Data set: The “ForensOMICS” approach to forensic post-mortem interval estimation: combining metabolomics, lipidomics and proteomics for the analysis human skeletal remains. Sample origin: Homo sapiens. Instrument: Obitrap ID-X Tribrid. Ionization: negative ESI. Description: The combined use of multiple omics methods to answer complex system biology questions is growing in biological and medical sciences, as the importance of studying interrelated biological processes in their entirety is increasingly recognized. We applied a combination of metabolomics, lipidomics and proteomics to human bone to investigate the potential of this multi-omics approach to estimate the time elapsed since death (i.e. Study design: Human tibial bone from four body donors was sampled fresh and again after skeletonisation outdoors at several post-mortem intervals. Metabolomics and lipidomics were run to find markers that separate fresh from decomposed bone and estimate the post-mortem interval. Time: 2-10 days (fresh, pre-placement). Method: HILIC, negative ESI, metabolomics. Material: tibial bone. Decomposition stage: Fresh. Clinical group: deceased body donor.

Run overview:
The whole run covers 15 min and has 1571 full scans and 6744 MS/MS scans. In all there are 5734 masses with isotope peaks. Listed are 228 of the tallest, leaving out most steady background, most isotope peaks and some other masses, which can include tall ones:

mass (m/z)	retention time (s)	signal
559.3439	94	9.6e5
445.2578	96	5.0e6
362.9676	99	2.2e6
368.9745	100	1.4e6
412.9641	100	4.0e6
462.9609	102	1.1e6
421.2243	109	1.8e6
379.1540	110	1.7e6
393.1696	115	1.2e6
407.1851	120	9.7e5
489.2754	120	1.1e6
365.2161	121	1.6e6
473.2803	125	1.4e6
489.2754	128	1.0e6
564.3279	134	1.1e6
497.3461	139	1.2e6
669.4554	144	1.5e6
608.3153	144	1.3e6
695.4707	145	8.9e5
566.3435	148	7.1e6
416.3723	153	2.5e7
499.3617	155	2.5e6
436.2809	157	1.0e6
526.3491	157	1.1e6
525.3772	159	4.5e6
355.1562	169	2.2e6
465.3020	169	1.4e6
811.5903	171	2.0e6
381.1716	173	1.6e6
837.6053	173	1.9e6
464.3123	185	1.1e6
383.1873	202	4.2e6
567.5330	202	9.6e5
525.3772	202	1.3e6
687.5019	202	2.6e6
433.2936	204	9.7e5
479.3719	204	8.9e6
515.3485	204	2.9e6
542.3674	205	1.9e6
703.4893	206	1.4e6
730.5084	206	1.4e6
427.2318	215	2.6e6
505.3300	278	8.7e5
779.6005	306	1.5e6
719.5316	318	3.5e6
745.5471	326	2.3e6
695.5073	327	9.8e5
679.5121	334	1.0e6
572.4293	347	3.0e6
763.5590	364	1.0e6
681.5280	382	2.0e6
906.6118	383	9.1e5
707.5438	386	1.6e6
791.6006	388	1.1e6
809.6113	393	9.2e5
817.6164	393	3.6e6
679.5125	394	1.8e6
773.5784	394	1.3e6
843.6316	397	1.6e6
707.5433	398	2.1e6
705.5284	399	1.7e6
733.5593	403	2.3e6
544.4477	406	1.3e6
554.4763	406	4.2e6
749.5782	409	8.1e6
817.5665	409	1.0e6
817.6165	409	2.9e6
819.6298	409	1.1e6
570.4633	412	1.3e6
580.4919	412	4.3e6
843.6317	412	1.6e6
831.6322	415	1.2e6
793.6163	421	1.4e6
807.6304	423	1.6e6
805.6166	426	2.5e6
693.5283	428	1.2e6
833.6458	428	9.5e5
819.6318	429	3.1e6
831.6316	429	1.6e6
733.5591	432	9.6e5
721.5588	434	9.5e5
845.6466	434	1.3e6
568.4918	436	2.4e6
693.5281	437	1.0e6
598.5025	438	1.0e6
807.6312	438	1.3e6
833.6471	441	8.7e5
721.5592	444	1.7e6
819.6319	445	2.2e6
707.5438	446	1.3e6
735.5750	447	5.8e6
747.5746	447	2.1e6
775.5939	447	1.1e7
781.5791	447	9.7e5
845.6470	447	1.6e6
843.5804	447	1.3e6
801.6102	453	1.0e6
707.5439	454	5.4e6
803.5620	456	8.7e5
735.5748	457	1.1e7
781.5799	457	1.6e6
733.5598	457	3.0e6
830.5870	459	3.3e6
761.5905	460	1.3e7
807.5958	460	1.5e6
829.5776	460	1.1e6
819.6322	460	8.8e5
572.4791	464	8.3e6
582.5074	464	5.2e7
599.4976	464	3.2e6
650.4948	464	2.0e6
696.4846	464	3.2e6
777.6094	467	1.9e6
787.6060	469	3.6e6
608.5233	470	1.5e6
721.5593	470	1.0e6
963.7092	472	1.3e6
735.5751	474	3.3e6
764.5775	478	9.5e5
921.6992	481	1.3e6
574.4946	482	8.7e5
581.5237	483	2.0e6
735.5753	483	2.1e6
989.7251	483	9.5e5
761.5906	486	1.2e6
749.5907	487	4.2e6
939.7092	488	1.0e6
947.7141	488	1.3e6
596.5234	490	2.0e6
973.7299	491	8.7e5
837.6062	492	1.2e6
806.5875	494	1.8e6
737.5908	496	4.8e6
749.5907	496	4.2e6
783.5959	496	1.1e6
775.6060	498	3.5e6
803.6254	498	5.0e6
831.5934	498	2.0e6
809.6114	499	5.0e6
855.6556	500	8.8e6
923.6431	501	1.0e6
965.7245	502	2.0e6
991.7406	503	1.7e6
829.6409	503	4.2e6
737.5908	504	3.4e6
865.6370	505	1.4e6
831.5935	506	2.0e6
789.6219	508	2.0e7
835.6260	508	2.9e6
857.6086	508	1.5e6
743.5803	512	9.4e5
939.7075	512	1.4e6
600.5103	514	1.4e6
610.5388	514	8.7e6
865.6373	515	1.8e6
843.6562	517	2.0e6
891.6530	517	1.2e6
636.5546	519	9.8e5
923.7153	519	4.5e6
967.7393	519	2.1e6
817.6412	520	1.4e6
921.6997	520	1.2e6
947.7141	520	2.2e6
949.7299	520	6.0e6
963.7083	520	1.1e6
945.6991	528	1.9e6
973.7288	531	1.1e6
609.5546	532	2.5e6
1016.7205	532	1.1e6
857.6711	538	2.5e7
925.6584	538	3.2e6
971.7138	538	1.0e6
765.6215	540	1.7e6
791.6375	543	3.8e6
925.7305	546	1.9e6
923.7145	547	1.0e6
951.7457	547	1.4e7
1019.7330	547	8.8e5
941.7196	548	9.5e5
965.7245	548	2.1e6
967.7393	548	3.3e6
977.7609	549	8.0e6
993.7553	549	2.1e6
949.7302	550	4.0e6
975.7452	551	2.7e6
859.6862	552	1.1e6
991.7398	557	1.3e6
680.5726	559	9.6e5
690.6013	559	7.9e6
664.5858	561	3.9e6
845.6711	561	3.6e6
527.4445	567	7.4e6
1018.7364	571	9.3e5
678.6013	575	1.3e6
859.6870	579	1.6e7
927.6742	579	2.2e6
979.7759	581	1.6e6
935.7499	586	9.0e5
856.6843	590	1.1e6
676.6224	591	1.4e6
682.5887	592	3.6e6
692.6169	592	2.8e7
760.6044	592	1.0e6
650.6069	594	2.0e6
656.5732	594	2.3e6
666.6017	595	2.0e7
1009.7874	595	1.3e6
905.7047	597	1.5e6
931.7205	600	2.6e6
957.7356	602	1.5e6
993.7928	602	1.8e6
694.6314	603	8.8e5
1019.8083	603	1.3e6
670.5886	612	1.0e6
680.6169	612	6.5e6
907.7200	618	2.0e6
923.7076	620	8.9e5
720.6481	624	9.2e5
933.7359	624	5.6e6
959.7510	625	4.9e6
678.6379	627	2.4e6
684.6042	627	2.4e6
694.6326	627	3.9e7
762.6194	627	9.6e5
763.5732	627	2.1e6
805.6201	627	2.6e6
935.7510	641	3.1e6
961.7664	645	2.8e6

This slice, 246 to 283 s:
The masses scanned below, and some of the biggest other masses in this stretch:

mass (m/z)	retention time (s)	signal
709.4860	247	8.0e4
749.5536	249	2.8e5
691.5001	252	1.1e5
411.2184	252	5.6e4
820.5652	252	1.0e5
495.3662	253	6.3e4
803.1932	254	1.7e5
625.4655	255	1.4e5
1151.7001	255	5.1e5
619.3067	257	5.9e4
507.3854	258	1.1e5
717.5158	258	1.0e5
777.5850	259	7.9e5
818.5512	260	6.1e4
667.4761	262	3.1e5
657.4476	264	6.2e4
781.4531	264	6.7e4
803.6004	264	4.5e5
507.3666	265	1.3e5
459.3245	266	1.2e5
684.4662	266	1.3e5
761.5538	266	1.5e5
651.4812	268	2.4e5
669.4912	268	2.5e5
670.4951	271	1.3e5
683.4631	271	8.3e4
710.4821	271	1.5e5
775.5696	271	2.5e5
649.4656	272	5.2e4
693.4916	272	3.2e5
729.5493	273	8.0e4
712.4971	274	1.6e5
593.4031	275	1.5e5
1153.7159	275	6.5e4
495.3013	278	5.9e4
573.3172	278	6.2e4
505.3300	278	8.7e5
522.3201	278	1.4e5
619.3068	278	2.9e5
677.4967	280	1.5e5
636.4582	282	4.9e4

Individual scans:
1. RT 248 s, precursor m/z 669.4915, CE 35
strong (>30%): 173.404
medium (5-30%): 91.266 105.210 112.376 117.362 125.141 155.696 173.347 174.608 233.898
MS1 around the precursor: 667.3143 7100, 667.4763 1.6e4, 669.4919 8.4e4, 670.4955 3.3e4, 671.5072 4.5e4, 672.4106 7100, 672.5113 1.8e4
Best ion formula, uncertain: C38H69O9-. A better scan would help confirm this. Some main peaks are unassigned, so the spectrum may be mixed.

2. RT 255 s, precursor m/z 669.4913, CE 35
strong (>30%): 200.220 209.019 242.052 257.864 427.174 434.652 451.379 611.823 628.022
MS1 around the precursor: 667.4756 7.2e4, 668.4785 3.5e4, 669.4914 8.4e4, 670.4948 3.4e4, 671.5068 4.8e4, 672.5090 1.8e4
Best ion formula, uncertain: C38H69O9-. A better scan would help confirm this. Some main peaks are unassigned, so the spectrum may be mixed.

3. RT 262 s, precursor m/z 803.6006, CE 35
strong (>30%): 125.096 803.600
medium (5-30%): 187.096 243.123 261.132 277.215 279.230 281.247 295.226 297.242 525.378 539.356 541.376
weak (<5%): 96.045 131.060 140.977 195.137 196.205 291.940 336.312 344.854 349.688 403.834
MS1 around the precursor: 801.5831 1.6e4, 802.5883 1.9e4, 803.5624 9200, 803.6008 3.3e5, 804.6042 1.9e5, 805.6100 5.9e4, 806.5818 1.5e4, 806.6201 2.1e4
Best ion formula, uncertain: C48H83O9-.
Peak assignments:
  125.096 C8H13O-
  187.096 C9H15O4-
  195.137 C12H19O2-
  243.123 C12H19O5-
  261.132 C12H21O6-
  277.215 C18H29O2-
  279.230 C18H31O2-
  281.247 C18H33O2-
  295.226 C18H31O3-
  297.242 C18H33O3-
  525.378 C30H53O7-
  539.356 C30H51O8-
  541.376 C30H53O8-
  803.600 precursor

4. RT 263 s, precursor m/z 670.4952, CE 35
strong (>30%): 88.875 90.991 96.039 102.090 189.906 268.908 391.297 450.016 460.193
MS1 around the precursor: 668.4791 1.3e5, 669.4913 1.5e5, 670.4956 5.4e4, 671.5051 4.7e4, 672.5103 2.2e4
Best ion formula, uncertain: C38H69O9-. What was isolated is the M+1 isotope of that ion.

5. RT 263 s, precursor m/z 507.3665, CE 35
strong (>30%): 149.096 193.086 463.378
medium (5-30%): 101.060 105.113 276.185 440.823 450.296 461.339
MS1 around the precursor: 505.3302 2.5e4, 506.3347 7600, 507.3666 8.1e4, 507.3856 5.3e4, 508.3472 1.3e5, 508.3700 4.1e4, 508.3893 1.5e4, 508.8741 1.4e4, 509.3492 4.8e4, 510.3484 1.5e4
Ion C30H51O6-, likely [M-H]- of C30H52O6; structure open. A better scan would help confirm this. Confidence 0.75.
Peak assignments:
  101.060 C5H9O2-
  149.096 C10H13O-
  193.086 C11H13O3-
  463.378 C29H51O4- (CO2 lost)

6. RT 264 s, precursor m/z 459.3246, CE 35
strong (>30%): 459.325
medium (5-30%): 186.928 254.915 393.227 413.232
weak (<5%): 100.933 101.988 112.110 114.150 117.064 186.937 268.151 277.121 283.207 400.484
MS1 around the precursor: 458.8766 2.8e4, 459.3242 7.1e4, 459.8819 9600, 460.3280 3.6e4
Best ion formula, uncertain: C32H43O2-. This ion alone may not settle the call.

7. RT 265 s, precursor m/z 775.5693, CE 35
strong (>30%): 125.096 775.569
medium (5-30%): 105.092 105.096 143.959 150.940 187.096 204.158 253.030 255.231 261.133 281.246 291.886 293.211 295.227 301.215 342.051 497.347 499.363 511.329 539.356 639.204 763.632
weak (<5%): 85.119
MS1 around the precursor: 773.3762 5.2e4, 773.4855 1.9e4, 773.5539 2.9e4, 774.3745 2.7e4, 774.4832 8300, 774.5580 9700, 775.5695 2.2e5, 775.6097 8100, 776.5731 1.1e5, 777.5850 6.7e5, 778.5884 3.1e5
Best ion formula, uncertain: C46H79O9-.
Peak assignments:
  105.092 C5H13O2-
  125.096 C8H13O-
  187.096 C9H15O4-
  255.231 C16H31O2-
  261.133 C12H21O6-
  281.246 C18H33O2-
  293.211 C18H29O3-
  295.227 C18H31O3-
  301.215 C20H29O2-
  497.347 C28H49O7-
  499.363 C28H51O7-
  511.329 C28H47O8-
  539.356 C30H51O8-
  775.569 precursor

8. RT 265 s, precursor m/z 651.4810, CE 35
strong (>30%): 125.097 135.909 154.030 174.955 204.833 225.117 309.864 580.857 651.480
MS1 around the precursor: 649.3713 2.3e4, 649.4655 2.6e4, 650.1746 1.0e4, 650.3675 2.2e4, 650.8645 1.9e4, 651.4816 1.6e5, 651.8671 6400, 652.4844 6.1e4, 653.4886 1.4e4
Best ion formula, uncertain: C38H67O8-. This ion alone may not settle the call. Some main peaks are unassigned, so the spectrum may be mixed.

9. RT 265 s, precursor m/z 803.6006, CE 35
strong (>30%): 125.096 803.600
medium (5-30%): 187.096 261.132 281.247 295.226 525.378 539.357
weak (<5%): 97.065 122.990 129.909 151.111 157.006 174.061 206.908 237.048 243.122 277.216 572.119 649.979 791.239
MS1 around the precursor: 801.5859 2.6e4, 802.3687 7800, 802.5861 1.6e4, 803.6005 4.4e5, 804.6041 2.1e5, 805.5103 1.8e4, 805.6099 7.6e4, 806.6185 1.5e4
Best ion formula, uncertain: C48H83O9-.
Peak assignments:
  97.065 C6H9O-
  125.096 C8H13O-
  151.111 C10H15O-
  187.096 C9H15O4-
  243.122 C12H19O5-
  261.132 C12H21O6-
  277.216 C18H29O2-
  281.247 C18H33O2-
  295.226 C18H31O3-
  525.378 C30H53O7-
  539.357 C30H51O8-
  803.600 precursor

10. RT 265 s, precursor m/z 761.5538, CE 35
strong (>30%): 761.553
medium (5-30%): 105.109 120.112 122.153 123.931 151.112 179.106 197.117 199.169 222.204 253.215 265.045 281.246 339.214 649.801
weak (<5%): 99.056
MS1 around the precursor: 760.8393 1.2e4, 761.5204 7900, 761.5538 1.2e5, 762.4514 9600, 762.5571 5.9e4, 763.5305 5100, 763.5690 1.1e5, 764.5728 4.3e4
Formula: undetermined. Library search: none.

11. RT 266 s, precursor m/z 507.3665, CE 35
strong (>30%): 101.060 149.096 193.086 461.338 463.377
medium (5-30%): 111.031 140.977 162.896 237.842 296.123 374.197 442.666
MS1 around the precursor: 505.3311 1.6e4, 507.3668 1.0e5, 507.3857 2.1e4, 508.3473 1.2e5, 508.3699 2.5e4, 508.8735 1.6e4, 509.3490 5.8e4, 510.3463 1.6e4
Ion C30H51O6-, likely [M-H]- of C30H52O6; structure open. A better scan would help confirm this. Confidence 0.75.
Peak assignments:
  101.060 C5H9O2-
  149.096 C10H13O-
  193.086 C11H13O3-
  463.377 C29H51O4- (CO2 lost)

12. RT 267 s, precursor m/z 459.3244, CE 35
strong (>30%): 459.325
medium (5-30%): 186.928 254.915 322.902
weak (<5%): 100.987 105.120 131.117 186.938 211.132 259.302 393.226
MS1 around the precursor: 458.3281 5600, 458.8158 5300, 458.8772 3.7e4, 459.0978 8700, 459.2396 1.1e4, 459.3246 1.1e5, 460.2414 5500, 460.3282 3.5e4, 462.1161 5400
Best ion formula, uncertain: C32H43O2-. This ion alone may not settle the call.

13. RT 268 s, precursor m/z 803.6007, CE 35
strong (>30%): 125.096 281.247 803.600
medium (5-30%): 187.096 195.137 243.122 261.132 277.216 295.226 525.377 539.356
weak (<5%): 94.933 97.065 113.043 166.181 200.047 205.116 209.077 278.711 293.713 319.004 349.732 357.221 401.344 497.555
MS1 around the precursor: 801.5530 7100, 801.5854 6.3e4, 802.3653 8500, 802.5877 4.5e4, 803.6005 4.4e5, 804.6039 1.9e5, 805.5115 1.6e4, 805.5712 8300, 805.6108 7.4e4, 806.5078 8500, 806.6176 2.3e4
Best ion formula, uncertain: C48H83O9-.
Peak assignments:
  97.065 C6H9O-
  125.096 C8H13O-
  187.096 C9H15O4-
  195.137 C12H19O2-
  243.122 C12H19O5-
  261.132 C12H21O6-
  277.216 C18H29O2-
  281.247 C18H33O2-
  295.226 C18H31O3-
  357.221 C26H29O-
  401.344 C27H45O2-
  525.377 C30H53O7-
  539.356 C30H51O8-
  803.600 precursor

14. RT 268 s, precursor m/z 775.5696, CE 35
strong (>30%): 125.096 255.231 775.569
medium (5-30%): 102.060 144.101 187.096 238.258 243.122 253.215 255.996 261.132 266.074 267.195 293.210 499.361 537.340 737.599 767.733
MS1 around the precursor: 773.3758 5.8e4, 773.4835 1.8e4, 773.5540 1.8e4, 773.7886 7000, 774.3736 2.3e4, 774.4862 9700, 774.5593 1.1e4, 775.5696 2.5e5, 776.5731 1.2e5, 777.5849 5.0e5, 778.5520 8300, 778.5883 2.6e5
Ion C46H79O9-, likely [M-H]- of C46H80O9; structure open. Confidence 0.84.
Peak assignments:
  125.096 C8H13O-
  187.096 C9H15O4-
  243.122 C12H19O5-
  253.215 C16H29O2-
  255.231 C16H31O2-
  261.132 C12H21O6-
  267.195 C16H27O3-
  293.210 C18H29O3-
  499.361 C28H51O7-
  537.340 C30H49O8-
  775.569 precursor

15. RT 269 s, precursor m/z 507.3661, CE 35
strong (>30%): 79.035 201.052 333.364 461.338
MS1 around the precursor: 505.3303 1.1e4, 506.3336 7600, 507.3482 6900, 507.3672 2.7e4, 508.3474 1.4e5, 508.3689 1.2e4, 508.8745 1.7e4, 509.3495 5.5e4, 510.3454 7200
The ion is C30H51O6-. A better scan would help confirm this. Some main peaks are unassigned, so the spectrum may be mixed.

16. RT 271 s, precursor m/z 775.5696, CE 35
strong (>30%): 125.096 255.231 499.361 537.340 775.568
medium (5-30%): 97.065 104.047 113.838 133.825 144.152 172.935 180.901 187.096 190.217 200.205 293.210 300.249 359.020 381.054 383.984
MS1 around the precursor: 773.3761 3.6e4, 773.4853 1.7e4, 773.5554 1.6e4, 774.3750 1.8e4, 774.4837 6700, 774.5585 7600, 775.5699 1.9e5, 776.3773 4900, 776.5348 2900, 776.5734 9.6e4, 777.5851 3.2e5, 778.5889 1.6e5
Ion C46H79O9-, likely [M-H]- of C46H80O9; structure open. Confidence 0.83.
Peak assignments:
  97.065 C6H9O-
  125.096 C8H13O-
  187.096 C9H15O4-
  255.231 C16H31O2-
  293.210 C18H29O3-
  499.361 C28H51O7-
  537.340 C30H49O8-
  775.568 precursor

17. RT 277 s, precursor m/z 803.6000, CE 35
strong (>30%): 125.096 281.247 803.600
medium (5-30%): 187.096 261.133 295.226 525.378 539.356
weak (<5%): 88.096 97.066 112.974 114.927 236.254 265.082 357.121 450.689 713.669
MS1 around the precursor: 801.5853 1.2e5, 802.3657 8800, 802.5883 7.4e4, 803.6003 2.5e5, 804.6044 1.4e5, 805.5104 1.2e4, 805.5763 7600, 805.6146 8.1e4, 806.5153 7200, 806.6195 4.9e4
Best ion formula, uncertain: C48H83O9-.
Peak assignments:
  97.066 C6H9O-
  125.096 C8H13O-
  187.096 C9H15O4-
  261.133 C12H21O6-
  281.247 C18H33O2-
  295.226 C18H31O3-
  357.121 C16H21O9-
  525.378 C30H53O7-
  539.356 C30H51O8-
  803.600 precursor

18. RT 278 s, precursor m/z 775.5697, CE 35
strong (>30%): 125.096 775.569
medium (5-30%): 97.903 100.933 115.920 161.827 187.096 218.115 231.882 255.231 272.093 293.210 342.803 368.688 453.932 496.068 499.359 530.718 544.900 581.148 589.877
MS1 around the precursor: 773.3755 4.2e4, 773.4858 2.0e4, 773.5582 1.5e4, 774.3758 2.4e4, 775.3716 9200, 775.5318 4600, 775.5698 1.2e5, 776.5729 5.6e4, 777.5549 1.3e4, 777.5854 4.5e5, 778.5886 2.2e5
The ion is C46H79O9-. A better scan would help confirm this.

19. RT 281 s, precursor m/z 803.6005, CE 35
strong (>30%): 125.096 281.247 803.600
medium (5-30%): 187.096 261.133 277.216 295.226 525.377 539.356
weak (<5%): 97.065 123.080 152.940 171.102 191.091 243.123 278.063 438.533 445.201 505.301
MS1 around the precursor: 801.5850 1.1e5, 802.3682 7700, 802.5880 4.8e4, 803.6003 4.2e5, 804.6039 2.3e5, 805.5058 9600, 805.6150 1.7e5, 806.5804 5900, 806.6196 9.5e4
Best ion formula, uncertain: C48H83O9-.
Peak assignments:
  97.065 C6H9O-
  123.080 C8H11O-
  125.096 C8H13O-
  171.102 C9H15O3-
  187.096 C9H15O4-
  191.091 C8H15O5-
  243.123 C12H19O5-
  261.133 C12H21O6-
  277.216 C18H29O2-
  281.247 C18H33O2-
  295.226 C18H31O3-
  525.377 C30H53O7-
  539.356 C30H51O8-
  803.600 precursor

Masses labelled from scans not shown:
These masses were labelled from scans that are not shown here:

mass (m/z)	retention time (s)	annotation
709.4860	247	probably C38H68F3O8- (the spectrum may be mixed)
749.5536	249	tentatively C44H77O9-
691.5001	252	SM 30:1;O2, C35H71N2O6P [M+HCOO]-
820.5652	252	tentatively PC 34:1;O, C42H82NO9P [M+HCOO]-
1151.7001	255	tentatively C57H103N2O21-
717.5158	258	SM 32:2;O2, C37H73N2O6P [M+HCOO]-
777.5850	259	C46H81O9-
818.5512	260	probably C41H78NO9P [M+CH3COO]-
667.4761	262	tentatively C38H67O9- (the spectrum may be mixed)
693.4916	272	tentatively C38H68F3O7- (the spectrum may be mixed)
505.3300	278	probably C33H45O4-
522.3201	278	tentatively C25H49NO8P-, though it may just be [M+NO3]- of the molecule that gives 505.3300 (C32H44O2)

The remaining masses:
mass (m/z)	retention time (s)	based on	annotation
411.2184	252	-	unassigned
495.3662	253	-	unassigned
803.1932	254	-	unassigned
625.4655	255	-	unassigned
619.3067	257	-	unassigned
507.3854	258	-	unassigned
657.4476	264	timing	probably [M+Cl]- of the molecule that gives 667.4761 (tentatively C37H66O7)
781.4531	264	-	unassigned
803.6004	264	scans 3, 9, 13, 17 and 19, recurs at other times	tentatively C48H83O9- (perhaps background, or a peak's tail)
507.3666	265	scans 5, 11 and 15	probably C30H52O6 [M-H]-
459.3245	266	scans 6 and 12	tentatively C32H43O2-
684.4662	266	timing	probably [M+NO3]- of the molecule that gives 667.4761 (tentatively C37H66O7)
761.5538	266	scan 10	unassigned
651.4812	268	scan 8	tentatively C38H67O8- (the spectrum may be mixed)
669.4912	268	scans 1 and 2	tentatively C38H69O9- (the spectrum may be mixed)
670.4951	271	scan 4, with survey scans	probably an isotope peak of 669.4912
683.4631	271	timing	probably [M+Cl]- of the molecule that gives 693.4916 (tentatively C37H67F3O5)
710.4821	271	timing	probably [M+NO3]- of the molecule that gives 693.4916 (tentatively C37H67F3O5)
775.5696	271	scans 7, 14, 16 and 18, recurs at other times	probably C46H80O9 [M-H]- (perhaps background, or a peak's tail)
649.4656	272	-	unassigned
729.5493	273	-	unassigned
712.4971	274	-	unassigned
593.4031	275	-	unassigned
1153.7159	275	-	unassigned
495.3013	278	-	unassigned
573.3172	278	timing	probably [M+HCOO+HCOONa]- of the molecule that gives 505.3300 (C32H44O2)
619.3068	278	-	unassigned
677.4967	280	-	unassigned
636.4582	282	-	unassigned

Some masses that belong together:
- At 262 s, 3 masses probably come from one molecule, C37H66O7: 667.4761 [M+HCOO]-, 657.4476 [M+Cl]- and 684.4662 [M+NO3]-.
- At 272 s, 3 masses probably come from one molecule, C37H67F3O5: 693.4916 [M+HCOO]-, 683.4631 [M+Cl]- and 710.4821 [M+NO3]-.
- At 278 s, 2 masses probably come from one molecule, C32H44O2: 505.3300 [M+HCOO]- and 573.3172 [M+HCOO+HCOONa]-.